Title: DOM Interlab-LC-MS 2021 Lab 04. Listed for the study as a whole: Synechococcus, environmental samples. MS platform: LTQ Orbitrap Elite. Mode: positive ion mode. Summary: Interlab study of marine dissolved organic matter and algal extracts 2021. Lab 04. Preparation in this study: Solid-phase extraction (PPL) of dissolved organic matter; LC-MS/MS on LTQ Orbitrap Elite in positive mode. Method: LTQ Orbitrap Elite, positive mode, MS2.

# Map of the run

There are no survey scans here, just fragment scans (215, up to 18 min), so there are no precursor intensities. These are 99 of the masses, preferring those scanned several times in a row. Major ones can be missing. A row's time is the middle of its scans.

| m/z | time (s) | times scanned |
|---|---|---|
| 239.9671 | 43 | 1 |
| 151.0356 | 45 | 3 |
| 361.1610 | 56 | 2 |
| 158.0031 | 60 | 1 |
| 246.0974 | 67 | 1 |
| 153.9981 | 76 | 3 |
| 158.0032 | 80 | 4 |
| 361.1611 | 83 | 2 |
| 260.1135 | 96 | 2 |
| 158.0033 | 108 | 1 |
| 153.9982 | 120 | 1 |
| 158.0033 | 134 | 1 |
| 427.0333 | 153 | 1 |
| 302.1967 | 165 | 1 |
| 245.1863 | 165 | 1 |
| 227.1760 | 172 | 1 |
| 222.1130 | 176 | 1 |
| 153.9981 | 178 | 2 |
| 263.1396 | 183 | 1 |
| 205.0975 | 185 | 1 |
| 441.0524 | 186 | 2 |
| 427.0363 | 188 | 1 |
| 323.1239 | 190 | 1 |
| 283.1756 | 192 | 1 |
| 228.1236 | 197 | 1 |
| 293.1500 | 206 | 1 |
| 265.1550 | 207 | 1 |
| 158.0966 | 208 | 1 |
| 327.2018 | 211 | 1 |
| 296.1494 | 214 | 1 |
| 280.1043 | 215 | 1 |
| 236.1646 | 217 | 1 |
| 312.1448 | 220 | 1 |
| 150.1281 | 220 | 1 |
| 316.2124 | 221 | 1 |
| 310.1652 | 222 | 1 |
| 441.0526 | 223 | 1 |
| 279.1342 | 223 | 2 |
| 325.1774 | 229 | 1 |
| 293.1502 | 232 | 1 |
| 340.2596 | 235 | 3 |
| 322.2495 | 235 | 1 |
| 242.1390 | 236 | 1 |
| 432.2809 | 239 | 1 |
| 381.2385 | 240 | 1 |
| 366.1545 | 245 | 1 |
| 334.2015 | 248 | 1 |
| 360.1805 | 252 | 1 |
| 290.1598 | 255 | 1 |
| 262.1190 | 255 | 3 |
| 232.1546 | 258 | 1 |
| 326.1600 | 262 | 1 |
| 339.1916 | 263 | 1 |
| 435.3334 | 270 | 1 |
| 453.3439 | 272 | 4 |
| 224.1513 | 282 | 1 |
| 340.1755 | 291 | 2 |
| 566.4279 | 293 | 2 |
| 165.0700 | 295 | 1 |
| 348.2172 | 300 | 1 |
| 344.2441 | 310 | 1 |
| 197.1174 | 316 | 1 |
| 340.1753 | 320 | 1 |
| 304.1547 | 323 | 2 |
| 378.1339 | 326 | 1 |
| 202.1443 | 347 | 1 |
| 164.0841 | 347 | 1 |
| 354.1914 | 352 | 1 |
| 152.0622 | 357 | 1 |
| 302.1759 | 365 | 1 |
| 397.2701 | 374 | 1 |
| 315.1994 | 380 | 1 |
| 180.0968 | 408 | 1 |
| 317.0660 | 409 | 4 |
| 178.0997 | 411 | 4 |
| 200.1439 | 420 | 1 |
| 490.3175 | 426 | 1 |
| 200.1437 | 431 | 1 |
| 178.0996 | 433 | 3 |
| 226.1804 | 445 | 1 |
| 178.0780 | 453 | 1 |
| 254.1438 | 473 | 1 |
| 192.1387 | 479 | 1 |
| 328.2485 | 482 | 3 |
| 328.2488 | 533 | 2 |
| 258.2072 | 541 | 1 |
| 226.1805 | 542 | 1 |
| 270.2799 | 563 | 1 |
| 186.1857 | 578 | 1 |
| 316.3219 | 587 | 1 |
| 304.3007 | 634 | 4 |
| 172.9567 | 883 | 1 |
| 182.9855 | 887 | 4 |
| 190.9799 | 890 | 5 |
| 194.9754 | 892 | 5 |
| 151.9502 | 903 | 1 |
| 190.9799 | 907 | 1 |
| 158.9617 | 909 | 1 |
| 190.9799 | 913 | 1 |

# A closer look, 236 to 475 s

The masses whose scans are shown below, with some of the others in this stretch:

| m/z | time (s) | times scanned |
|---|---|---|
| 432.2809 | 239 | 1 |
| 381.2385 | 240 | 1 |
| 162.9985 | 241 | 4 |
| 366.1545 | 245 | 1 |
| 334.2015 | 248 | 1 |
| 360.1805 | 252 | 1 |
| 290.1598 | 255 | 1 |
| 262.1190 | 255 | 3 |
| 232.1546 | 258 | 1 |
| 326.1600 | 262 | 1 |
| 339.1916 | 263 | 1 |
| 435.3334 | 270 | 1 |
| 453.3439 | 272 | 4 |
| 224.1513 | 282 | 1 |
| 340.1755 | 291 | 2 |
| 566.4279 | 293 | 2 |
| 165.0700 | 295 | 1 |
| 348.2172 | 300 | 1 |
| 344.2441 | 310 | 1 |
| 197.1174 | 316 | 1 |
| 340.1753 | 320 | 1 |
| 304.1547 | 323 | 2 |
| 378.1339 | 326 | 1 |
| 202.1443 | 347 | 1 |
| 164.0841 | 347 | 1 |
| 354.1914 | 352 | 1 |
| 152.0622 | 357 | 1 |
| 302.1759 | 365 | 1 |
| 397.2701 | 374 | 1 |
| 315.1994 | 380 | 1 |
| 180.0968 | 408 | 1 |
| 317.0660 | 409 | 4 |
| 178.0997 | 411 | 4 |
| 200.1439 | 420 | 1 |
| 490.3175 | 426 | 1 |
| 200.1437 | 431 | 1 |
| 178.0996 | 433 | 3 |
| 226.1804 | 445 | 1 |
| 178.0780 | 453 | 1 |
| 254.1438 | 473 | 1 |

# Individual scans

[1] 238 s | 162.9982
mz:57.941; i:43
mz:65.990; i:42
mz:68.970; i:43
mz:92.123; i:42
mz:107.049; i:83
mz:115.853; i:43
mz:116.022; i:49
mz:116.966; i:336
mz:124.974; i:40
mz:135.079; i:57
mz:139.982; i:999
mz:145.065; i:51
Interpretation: Reads as inorganic or metal-containing ion.

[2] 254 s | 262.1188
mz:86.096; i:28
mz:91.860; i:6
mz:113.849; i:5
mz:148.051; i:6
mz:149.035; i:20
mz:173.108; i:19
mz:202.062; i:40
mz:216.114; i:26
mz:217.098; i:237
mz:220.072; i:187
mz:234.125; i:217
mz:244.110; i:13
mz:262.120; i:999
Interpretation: Imazapyr, C13H15N3O3, [M+H]+, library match (level 2). SMILES CC(C)C1(C)N=C(c2ncccc2C(=O)O)NC1=O.
Assigned peaks:
86.096 C5H12N+
173.108 C11H13N2+
202.062 C10H8N3O2+
216.114 C12H14N3O+
217.098 C12H13N2O2+
220.072 C10H10N3O3+
234.125 C12H16N3O2+
262.120 precursor

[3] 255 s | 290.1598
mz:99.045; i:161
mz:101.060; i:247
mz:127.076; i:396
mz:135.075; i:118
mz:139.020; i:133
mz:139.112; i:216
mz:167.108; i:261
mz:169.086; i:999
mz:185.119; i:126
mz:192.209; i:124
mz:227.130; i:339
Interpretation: C13H24NO6+; most likely C13H20O6 as [M+NH4]+. No structure assigned.
Ranked candidates for C13H20O6 [M+NH4]+:
6,8-dioxotridecanedioic acid, O=C(O)CCCCC(=O)CC(=O)CCCCC(=O)O: 5%
CCC1CC(=O)OC(C)CC(=O)OC(C)CC(=O)O1: 3%
CC(C)(CC(=O)CC(=O)CC(C)(C)C(=O)O)C(=O)O (in silico): 3%
something else: 89%
Assigned peaks:
99.045 C5H7O2+
101.060 C5H9O2+
127.076 C7H11O2+
139.112 C9H15O+
167.108 C10H15O2+
169.086 C9H13O3+

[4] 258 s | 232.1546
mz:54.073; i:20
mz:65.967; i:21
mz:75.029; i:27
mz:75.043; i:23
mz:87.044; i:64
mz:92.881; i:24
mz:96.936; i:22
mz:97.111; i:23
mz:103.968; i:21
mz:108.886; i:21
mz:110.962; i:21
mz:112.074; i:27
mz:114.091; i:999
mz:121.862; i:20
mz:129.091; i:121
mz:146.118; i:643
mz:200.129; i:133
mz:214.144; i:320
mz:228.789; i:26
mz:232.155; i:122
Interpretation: Composition C11H22NO4+; not identified further. Likely class: Fatty Acyls.
Assigned peaks:
87.044 C4H7O2+
114.091 C6H12NO+
129.091 C7H13O2+
146.118 C7H16NO2+
200.129 C10H18NO3+
214.144 C11H20NO3+
232.155 precursor

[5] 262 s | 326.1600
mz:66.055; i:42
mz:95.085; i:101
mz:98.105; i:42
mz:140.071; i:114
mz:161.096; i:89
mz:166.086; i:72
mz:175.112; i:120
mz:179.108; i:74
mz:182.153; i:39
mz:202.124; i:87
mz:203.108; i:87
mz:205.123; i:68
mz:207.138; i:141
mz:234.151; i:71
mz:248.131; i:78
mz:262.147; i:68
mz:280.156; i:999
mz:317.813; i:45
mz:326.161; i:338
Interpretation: C16H24NO6+; most likely C16H23NO6 as [M+H]+. No structure assigned.
Assigned peaks:
95.085 C7H11+
140.071 C7H10NO2+
161.096 C11H13O+
166.086 C9H12NO2+
175.112 C12H15O+
179.108 C11H15O2+
202.124 C13H16NO+
203.108 C13H15O2+
205.123 C13H17O2+
207.138 C13H19O2+
280.156 C15H22NO4+
326.161 precursor

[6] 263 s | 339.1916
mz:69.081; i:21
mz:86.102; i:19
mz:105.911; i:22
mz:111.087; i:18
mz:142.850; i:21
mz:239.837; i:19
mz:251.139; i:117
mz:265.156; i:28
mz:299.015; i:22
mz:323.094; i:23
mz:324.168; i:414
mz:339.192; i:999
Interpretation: Tentative formulas, best first: C17H27N2O5+ 0.24.

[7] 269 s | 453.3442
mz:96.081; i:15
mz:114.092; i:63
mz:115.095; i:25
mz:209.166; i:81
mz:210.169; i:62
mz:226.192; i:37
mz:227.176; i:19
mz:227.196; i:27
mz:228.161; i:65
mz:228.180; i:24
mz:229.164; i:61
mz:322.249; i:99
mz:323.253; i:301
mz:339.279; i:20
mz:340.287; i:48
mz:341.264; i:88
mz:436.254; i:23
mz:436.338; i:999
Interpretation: Best ion formula, uncertain: C24H45N4O4+.

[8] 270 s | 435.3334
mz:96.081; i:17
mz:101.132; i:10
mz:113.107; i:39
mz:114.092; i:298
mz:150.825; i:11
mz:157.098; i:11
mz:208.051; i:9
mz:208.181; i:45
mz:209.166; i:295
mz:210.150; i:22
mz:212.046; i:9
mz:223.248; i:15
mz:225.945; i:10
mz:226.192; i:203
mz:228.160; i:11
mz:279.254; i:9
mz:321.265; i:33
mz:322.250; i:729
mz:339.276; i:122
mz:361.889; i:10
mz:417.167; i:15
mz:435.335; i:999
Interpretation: Best ion formula, uncertain: C24H43N4O3+.
Assigned peaks:
113.107 C6H13N2+
114.092 C6H12NO+
208.181 C12H22N3+
209.166 C12H21N2O+
226.192 C12H24N3O+
321.265 C18H33N4O+
322.250 C18H32N3O2+
339.276 C18H35N4O2+
435.335 precursor

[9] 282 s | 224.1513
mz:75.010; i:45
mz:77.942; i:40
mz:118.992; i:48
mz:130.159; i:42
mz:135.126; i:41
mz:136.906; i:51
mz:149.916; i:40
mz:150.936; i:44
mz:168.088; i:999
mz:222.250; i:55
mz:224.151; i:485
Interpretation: Losses from the precursor: C4H8 to 168.088. Low-mass fragments fit 168.088 C6H10N5O+.

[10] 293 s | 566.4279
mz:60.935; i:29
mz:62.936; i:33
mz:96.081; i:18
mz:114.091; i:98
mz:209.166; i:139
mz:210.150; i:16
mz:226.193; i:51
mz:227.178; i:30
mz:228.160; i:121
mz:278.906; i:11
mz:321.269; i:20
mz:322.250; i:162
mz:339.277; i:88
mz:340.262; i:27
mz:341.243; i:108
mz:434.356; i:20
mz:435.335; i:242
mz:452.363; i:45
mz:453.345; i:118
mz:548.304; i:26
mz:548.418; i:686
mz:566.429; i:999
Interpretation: [M+H]+ of C30H55N5O5; best candidate, uncertain: O=C1CCCCCNC(=O)CCCCCNC(=O)CCCCCNC(=O)CCCCCNC(=O)CCCCCN1.
Ranked candidates for C30H55N5O5 [M+H]+:
O=C1CCCCCNC(=O)CCCCCNC(=O)CCCCCNC(=O)CCCCCNC(=O)CCCCCN1: 57%
something else: 43%
Assigned peaks:
114.091 C6H12NO+
209.166 C12H21N2O+
226.193 C12H24N3O+
228.160 C12H22NO3+
322.250 C18H32N3O2+
339.277 C18H35N4O2+
435.335 C24H43N4O3+
452.363 C29H46N3O+
453.345 C24H45N4O4+
548.418 C30H54N5O4+
566.429 precursor

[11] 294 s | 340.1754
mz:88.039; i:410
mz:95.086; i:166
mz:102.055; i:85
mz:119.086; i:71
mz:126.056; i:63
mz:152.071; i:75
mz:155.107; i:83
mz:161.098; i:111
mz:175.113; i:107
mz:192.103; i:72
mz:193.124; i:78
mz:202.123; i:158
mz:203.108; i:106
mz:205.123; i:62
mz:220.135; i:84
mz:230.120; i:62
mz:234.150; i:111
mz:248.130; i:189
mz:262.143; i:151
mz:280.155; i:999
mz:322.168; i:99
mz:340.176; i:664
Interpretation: C17H26NO6+; most likely C17H25NO6 as [M+H]+. No structure assigned.
Assigned peaks:
88.039 C3H6NO2+
95.086 C7H11+
102.055 C4H8NO2+
119.086 C9H11+
126.056 C6H8NO2+
152.071 C8H10NO2+
155.107 C9H15O2+
161.098 C11H13O+
192.103 C11H14NO2+
202.123 C13H16NO+
203.108 C13H15O2+
205.123 C13H17O2+
234.150 C14H20NO2+
248.130 C14H18NO3+
262.143 C15H20NO3+
280.155 C15H22NO4+
340.176 precursor

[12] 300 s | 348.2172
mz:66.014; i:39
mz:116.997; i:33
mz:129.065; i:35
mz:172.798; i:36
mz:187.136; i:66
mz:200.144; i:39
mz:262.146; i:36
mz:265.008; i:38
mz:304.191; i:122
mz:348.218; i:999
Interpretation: C20H30NO4+; most likely C20H29NO4 as [M+H]+. No structure assigned.
Assigned peaks:
187.136 C13H17N+•
200.144 C14H18N+
304.191 C18H26NO3+
348.218 precursor

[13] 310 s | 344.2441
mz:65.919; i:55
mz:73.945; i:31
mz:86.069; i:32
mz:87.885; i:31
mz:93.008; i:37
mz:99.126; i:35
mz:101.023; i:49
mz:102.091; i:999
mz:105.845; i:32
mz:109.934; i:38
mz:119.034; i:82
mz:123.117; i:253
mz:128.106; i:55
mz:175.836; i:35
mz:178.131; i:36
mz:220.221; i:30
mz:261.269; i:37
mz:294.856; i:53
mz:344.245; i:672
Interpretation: C18H34NO5+; most likely C18H33NO5 as [M+H]+. No structure assigned. Likely class: Fatty Acyls. A better scan would help confirm this.
Ranked candidates for C18H33NO5 [M+H]+:
CCCOC(=O)CCC(=O)OC1CC(C)(C)N(CCO)C(C)(C)C1 (in silico): 6%
CC(C)OC(=O)CCC(=O)OC1CC(C)(C)N(CCO)C(C)(C)C1 (in silico): 4%
something else: 90%
Assigned peaks:
101.023 C4H5O3+
102.091 C5H12NO+
119.034 C4H7O4+
123.117 C9H15+
128.106 C7H14NO+
344.245 precursor

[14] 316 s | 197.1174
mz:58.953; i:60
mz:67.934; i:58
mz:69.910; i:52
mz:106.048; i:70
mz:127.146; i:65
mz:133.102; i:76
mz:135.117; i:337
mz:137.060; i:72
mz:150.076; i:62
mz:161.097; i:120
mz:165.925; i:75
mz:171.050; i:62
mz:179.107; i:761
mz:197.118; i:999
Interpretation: [M+H]+ of C11H16O3; best candidate, uncertain: Loliolide, CC1(C)CC(O)CC2(C)OC(=O)C=C12.
Ranked candidates for C11H16O3 [M+H]+:
Loliolide, CC1(C)CC(O)CC2(C)OC(=O)C=C12: 58%
1-hydroxy-8-methyl-4-oxatricyclo[4.3.1.13,8]undecan-5-one, CC12CC3CC(O)(CC(C1)C(=O)O3)C2: 5%
4-hydroxy-4,8,8-trimethyl-9-oxabicyclo[4.2.1]non-1-en-3-one, CC1(C)CC2CC(C)(O)C(=O)C=C1O2: 3%
something else: 34%
Assigned peaks:
133.102 C10H13+
135.117 C10H15+
137.060 C8H9O2+
161.097 C11H13O+
179.107 C11H15O2+
197.118 precursor

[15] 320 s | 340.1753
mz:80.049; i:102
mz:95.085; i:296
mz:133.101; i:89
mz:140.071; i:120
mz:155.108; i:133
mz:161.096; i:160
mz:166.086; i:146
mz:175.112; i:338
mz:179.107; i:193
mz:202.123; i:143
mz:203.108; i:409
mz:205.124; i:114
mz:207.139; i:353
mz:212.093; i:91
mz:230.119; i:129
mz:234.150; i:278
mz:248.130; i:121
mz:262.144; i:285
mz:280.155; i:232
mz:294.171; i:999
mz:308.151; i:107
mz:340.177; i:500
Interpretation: C17H26NO6+; most likely C17H25NO6 as [M+H]+. No structure assigned.
Assigned peaks:
80.049 C5H6N+
95.085 C7H11+
133.101 C10H13+
140.071 C7H10NO2+
155.108 C9H15O2+
161.096 C11H13O+
166.086 C9H12NO2+
175.112 C12H15O+
179.107 C11H15O2+
202.123 C13H16NO+
203.108 C13H15O2+
205.124 C13H17O2+
207.139 C13H19O2+
212.093 C10H14NO4+
234.150 C14H20NO2+
262.144 C15H20NO3+
280.155 C15H22NO4+
294.171 C16H24NO4+
308.151 C16H22NO5+
340.177 precursor

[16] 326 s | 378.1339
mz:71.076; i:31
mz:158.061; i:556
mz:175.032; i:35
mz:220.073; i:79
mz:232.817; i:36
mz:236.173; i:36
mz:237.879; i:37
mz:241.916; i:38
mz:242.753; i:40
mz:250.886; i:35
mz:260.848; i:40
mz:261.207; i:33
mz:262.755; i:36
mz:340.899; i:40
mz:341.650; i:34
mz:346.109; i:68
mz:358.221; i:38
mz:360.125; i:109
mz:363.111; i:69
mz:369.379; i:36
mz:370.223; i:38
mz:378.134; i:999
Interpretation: Best ion formula, uncertain: C22H20NO5+.
Assigned peaks:
158.061 C10H8NO+
220.073 C12H12O4+•
346.109 C21H16NO4+
360.125 C22H18NO4+
363.111 C21H17NO5+•
378.134 precursor

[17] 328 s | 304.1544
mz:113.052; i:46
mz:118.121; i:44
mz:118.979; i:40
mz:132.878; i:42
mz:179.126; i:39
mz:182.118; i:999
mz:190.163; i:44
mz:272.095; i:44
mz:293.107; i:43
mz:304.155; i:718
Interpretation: [M+H]+ of C17H21NO4; best candidate, uncertain: Cocaine, COC(=O)C1C(OC(=O)c2ccccc2)CC2CCC1N2C. Likely class: Benzene and substituted derivatives.
Ranked candidates for C17H21NO4 [M+H]+:
Cocaine, COC(=O)C1C(OC(=O)c2ccccc2)CC2CCC1N2C: 56%
something else: 44%
Assigned peaks:
182.118 C10H16NO2+
304.155 precursor

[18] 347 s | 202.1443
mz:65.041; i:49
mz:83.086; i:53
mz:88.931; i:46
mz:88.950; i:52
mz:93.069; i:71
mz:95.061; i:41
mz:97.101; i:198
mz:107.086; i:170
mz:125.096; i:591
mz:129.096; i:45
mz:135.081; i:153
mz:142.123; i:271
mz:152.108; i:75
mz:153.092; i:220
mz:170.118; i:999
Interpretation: C10H20NO3+; most likely C10H19NO3 as [M+H]+. No structure assigned. Likely class: Fatty Acyls.
Ranked candidates for C10H19NO3 [M+H]+:
methyl 9-amino-9-oxononanoate, COC(=O)CCCCCCCC(N)=O: 42%
10-amino-10-oxodecanoic acid, NC(=O)CCCCCCCCC(=O)O: 3%
8-amino-3,6-dimethyl-8-oxooctanoic acid, CC(CCC(C)CC(=O)O)CC(N)=O: 3%
something else: 52%
Assigned peaks:
83.086 C6H11+
97.101 C7H13+
107.086 C8H11+
125.096 C8H13O+
135.081 C9H11O+
142.123 C8H16NO+
152.108 C9H14NO+
153.092 C9H13O2+
170.118 C9H16NO2+

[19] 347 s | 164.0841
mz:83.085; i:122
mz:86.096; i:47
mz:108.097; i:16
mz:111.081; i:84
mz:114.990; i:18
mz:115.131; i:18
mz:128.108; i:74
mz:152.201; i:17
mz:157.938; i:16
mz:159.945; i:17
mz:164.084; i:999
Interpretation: Best ion formula, uncertain: C7H15ClNO+.
Ranked candidates for C7H14ClNO [M+H]+:
7-chloroheptanamide, NC(=O)CCCCCCCl: 23%
something else: 77%
Assigned peaks:
83.085 C6H11+
86.096 C5H12N+
128.108 C7H14NO+
164.084 precursor

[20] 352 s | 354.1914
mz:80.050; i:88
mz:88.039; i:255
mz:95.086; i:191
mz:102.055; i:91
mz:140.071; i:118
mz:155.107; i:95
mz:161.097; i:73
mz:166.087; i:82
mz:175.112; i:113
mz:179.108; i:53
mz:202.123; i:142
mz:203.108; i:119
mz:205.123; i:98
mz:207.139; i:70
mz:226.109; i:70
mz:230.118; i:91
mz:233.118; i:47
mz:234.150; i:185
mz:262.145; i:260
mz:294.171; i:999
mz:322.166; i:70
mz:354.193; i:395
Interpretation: C18H28NO6+; most likely C18H27NO6 as [M+H]+. No structure assigned.
Ranked candidates for C18H27NO6 [M+H]+:
COC(=O)CC1C(C(C)=CC=CC(C)C(=O)OC)CNC1C(=O)OC (in silico): 14%
something else: 86%
Assigned peaks:
80.050 C5H6N+
88.039 C3H6NO2+
95.086 C7H11+
102.055 C4H8NO2+
140.071 C7H10NO2+
155.107 C9H15O2+
161.097 C11H13O+
166.087 C9H12NO2+
175.112 C12H15O+
179.108 C11H15O2+
202.123 C13H16NO+
203.108 C13H15O2+
205.123 C13H17O2+
207.139 C13H19O2+
226.109 C11H16NO4+
233.118 C14H17O3+
234.150 C14H20NO2+
262.145 C15H20NO3+
294.171 C16H24NO4+
322.166 C17H24NO5+
354.193 precursor

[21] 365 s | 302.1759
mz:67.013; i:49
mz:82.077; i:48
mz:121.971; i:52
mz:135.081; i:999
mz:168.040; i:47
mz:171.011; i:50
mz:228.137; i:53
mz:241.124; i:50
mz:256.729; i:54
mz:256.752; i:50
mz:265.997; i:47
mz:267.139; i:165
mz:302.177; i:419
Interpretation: Best ion formula, uncertain: C18H24NO3+. A better scan would help confirm this.
Assigned peaks:
135.081 C9H11O+
241.124 C16H17O2+
267.139 C18H19O2+
302.177 precursor

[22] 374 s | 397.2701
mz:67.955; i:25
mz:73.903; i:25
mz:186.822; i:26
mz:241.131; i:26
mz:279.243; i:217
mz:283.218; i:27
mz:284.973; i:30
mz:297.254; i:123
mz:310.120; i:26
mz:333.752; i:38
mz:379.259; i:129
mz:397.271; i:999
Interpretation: Best ion formula, uncertain: C21H37N2O5+.
Assigned peaks:
241.131 C12H19NO4+•
279.243 C17H31N2O+
283.218 C19H27N2+
297.254 C17H33N2O2+
379.259 C21H35N2O4+
397.271 precursor

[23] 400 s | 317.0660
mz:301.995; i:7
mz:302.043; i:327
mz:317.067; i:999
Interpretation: Composition C16H13O7+; not identified further. A better scan would help confirm this.
Assigned peaks:
302.043 C15H10O7+•
317.067 precursor

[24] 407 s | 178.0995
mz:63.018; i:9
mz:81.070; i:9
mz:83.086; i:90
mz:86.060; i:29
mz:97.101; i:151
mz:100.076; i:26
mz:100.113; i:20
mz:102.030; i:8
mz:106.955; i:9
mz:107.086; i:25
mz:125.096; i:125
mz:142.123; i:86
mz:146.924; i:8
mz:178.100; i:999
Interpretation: [M+H]+ of C8H16ClNO; best candidate, uncertain: 8-chlorooctanamide, NC(=O)CCCCCCCCl.
Ranked candidates for C8H16ClNO [M+H]+:
8-chlorooctanamide, NC(=O)CCCCCCCCl: 63%
something else: 37%
Assigned peaks:
81.070 C6H9+
83.086 C6H11+
86.060 C4H8NO+
97.101 C7H13+
100.076 C5H10NO+
100.113 C6H14N+
142.123 C8H16NO+
178.100 precursor

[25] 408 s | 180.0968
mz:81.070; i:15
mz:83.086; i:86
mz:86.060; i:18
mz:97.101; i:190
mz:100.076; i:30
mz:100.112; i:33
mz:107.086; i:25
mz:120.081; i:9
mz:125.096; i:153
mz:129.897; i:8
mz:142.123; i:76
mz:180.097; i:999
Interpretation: C8H17ClNO+; most likely C8H16ClNO as [M+H]+. No structure assigned. What was isolated is the M+2 isotope of that ion.

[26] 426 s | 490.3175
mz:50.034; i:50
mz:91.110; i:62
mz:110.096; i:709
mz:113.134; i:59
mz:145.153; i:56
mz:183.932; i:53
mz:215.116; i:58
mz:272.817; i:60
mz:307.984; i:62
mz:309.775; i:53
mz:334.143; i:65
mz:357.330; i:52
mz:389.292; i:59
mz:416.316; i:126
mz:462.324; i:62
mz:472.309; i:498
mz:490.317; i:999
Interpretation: Composition C28H44NO6+; not identified further.
Ranked candidates for C28H43NO6 [M+H]+:
Borrelidin, CC1CC(C)CC(C)C(O)C(C#N)=CC=CCC(C2CCCC2C(=O)O)OC(=O)CC(O)C(C)C1: 18%
something else: 82%
Assigned peaks:
110.096 C7H12N+
113.134 C8H17+
416.316 C26H42NO3+
462.324 C27H44NO5+
472.309 C28H42NO5+
490.317 precursor

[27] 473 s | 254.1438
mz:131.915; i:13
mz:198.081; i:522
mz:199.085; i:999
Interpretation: [M+H]+ of C11H19N5S: Irgarol, CSc1nc(NC2CC2)nc(NC(C)(C)C)n1. Some main peaks are unassigned, so the spectrum may be mixed.

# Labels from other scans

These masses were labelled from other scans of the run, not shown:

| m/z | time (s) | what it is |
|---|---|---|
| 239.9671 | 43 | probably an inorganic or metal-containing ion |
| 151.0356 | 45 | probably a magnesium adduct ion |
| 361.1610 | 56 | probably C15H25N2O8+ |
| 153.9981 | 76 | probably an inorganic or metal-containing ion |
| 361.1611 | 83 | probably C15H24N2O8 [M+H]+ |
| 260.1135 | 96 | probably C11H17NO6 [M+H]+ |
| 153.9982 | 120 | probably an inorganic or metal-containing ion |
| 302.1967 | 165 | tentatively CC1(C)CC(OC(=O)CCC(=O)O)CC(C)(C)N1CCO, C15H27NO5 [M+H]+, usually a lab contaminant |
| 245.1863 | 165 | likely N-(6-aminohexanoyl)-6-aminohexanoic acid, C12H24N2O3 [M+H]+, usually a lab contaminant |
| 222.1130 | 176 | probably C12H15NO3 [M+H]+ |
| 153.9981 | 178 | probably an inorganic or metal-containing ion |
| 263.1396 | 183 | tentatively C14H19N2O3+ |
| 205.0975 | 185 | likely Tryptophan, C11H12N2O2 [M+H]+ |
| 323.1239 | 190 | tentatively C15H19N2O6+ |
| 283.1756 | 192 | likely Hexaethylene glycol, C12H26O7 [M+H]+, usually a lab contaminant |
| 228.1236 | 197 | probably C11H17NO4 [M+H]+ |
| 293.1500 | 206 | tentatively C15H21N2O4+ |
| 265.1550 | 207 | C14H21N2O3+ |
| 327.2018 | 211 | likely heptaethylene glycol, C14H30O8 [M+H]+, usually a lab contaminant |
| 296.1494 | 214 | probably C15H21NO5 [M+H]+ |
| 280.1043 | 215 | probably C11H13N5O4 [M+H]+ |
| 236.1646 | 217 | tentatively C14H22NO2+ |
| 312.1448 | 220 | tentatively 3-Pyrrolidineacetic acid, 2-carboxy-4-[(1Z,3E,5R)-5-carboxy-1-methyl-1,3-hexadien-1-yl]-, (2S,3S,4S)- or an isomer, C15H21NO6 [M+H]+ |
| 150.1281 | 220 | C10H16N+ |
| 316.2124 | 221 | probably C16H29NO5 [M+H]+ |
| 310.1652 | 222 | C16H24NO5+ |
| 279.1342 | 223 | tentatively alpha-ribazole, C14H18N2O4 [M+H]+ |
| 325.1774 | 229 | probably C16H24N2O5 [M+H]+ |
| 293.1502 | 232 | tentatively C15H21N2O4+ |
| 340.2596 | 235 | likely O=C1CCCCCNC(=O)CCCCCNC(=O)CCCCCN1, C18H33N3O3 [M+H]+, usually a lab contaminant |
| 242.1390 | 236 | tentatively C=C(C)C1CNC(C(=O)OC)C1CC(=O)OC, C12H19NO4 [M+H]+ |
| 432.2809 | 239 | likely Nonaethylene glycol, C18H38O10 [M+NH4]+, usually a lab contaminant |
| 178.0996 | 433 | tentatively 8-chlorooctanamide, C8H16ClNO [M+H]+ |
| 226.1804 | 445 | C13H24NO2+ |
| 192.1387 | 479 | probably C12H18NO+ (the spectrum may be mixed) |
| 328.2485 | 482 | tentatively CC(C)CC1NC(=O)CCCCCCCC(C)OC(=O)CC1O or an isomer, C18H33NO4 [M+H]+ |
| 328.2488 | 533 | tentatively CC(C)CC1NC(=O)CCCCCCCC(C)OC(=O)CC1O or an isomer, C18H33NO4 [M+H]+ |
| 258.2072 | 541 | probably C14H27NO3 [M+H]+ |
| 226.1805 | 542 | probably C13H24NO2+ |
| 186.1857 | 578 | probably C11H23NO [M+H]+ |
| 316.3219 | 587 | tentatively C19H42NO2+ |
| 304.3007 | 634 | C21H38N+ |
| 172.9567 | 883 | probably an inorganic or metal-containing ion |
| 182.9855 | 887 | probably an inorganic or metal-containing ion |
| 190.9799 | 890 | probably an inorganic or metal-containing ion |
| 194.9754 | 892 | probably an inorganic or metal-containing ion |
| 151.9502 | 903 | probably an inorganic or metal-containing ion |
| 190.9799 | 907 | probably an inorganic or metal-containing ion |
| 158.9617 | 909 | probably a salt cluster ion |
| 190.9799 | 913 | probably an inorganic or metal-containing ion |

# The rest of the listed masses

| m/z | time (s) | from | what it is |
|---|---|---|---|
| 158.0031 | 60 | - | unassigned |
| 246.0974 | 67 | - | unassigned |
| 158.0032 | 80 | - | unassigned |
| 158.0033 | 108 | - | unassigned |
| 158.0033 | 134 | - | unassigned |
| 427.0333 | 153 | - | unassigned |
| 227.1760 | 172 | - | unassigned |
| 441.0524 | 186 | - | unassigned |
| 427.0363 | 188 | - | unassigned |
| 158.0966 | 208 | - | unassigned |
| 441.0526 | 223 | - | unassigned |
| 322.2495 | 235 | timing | probably [M+H-H2O]+ of the molecule that gives 340.2596 (likely O=C1CCCCCNC(=O)CCCCCNC(=O)CCCCCN1), usually a lab contaminant |
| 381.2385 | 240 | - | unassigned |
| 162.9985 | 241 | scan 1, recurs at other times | probably an inorganic or metal-containing ion (perhaps background, or a peak's tail) |
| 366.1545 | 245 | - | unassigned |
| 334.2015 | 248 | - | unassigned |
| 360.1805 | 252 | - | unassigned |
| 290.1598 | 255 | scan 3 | probably C13H20O6 [M+NH4]+ |
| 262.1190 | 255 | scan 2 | putatively Imazapyr, C13H15N3O3 [M+H]+ |
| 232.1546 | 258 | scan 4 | C11H22NO4+ |
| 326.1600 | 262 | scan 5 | probably C16H23NO6 [M+H]+ |
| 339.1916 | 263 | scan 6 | unassigned |
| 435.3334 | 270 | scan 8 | tentatively C24H43N4O3+ |
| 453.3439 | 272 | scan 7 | tentatively C24H45N4O4+ |
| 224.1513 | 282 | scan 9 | unassigned |
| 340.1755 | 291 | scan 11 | probably C17H25NO6 [M+H]+ |
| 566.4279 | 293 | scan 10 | tentatively O=C1CCCCCNC(=O)CCCCCNC(=O)CCCCCNC(=O)CCCCCNC(=O)CCCCCN1, C30H55N5O5 [M+H]+, usually a lab contaminant |
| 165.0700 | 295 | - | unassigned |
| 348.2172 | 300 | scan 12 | probably C20H29NO4 [M+H]+ |
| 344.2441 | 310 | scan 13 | probably C18H33NO5 [M+H]+ |
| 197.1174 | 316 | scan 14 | tentatively Loliolide, C11H16O3 [M+H]+ |
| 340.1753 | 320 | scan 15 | probably C17H25NO6 [M+H]+ |
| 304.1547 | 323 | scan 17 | tentatively Cocaine, C17H21NO4 [M+H]+ |
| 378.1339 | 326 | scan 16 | tentatively C22H20NO5+ |
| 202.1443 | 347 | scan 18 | probably C10H19NO3 [M+H]+ |
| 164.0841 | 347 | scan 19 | tentatively C7H15ClNO+ |
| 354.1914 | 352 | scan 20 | probably C18H27NO6 [M+H]+ |
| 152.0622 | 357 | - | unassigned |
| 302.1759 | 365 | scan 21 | tentatively C18H24NO3+ |
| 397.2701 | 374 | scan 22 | tentatively C21H37N2O5+ |
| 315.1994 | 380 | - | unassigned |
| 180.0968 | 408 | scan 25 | perhaps an isotope peak of C8H17ClNO+ |
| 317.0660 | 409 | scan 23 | probably C16H13O7+ |
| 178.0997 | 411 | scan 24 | tentatively 8-chlorooctanamide, C8H16ClNO [M+H]+ |
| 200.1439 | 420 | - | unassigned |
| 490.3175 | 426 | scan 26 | C28H44NO6+ |
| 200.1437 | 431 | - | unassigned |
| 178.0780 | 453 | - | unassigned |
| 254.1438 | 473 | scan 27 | likely Irgarol, C11H19N5S [M+H]+ (the spectrum may be mixed) |
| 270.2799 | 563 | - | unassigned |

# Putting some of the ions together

- At 235 s, 2 masses probably come from one molecule, likely O=C1CCCCCNC(=O)CCCCCNC(=O)CCCCCN1 (C18H33N3O3), usually a lab contaminant: 340.2596 [M+H]+ and 322.2495 [M+H-H2O]+.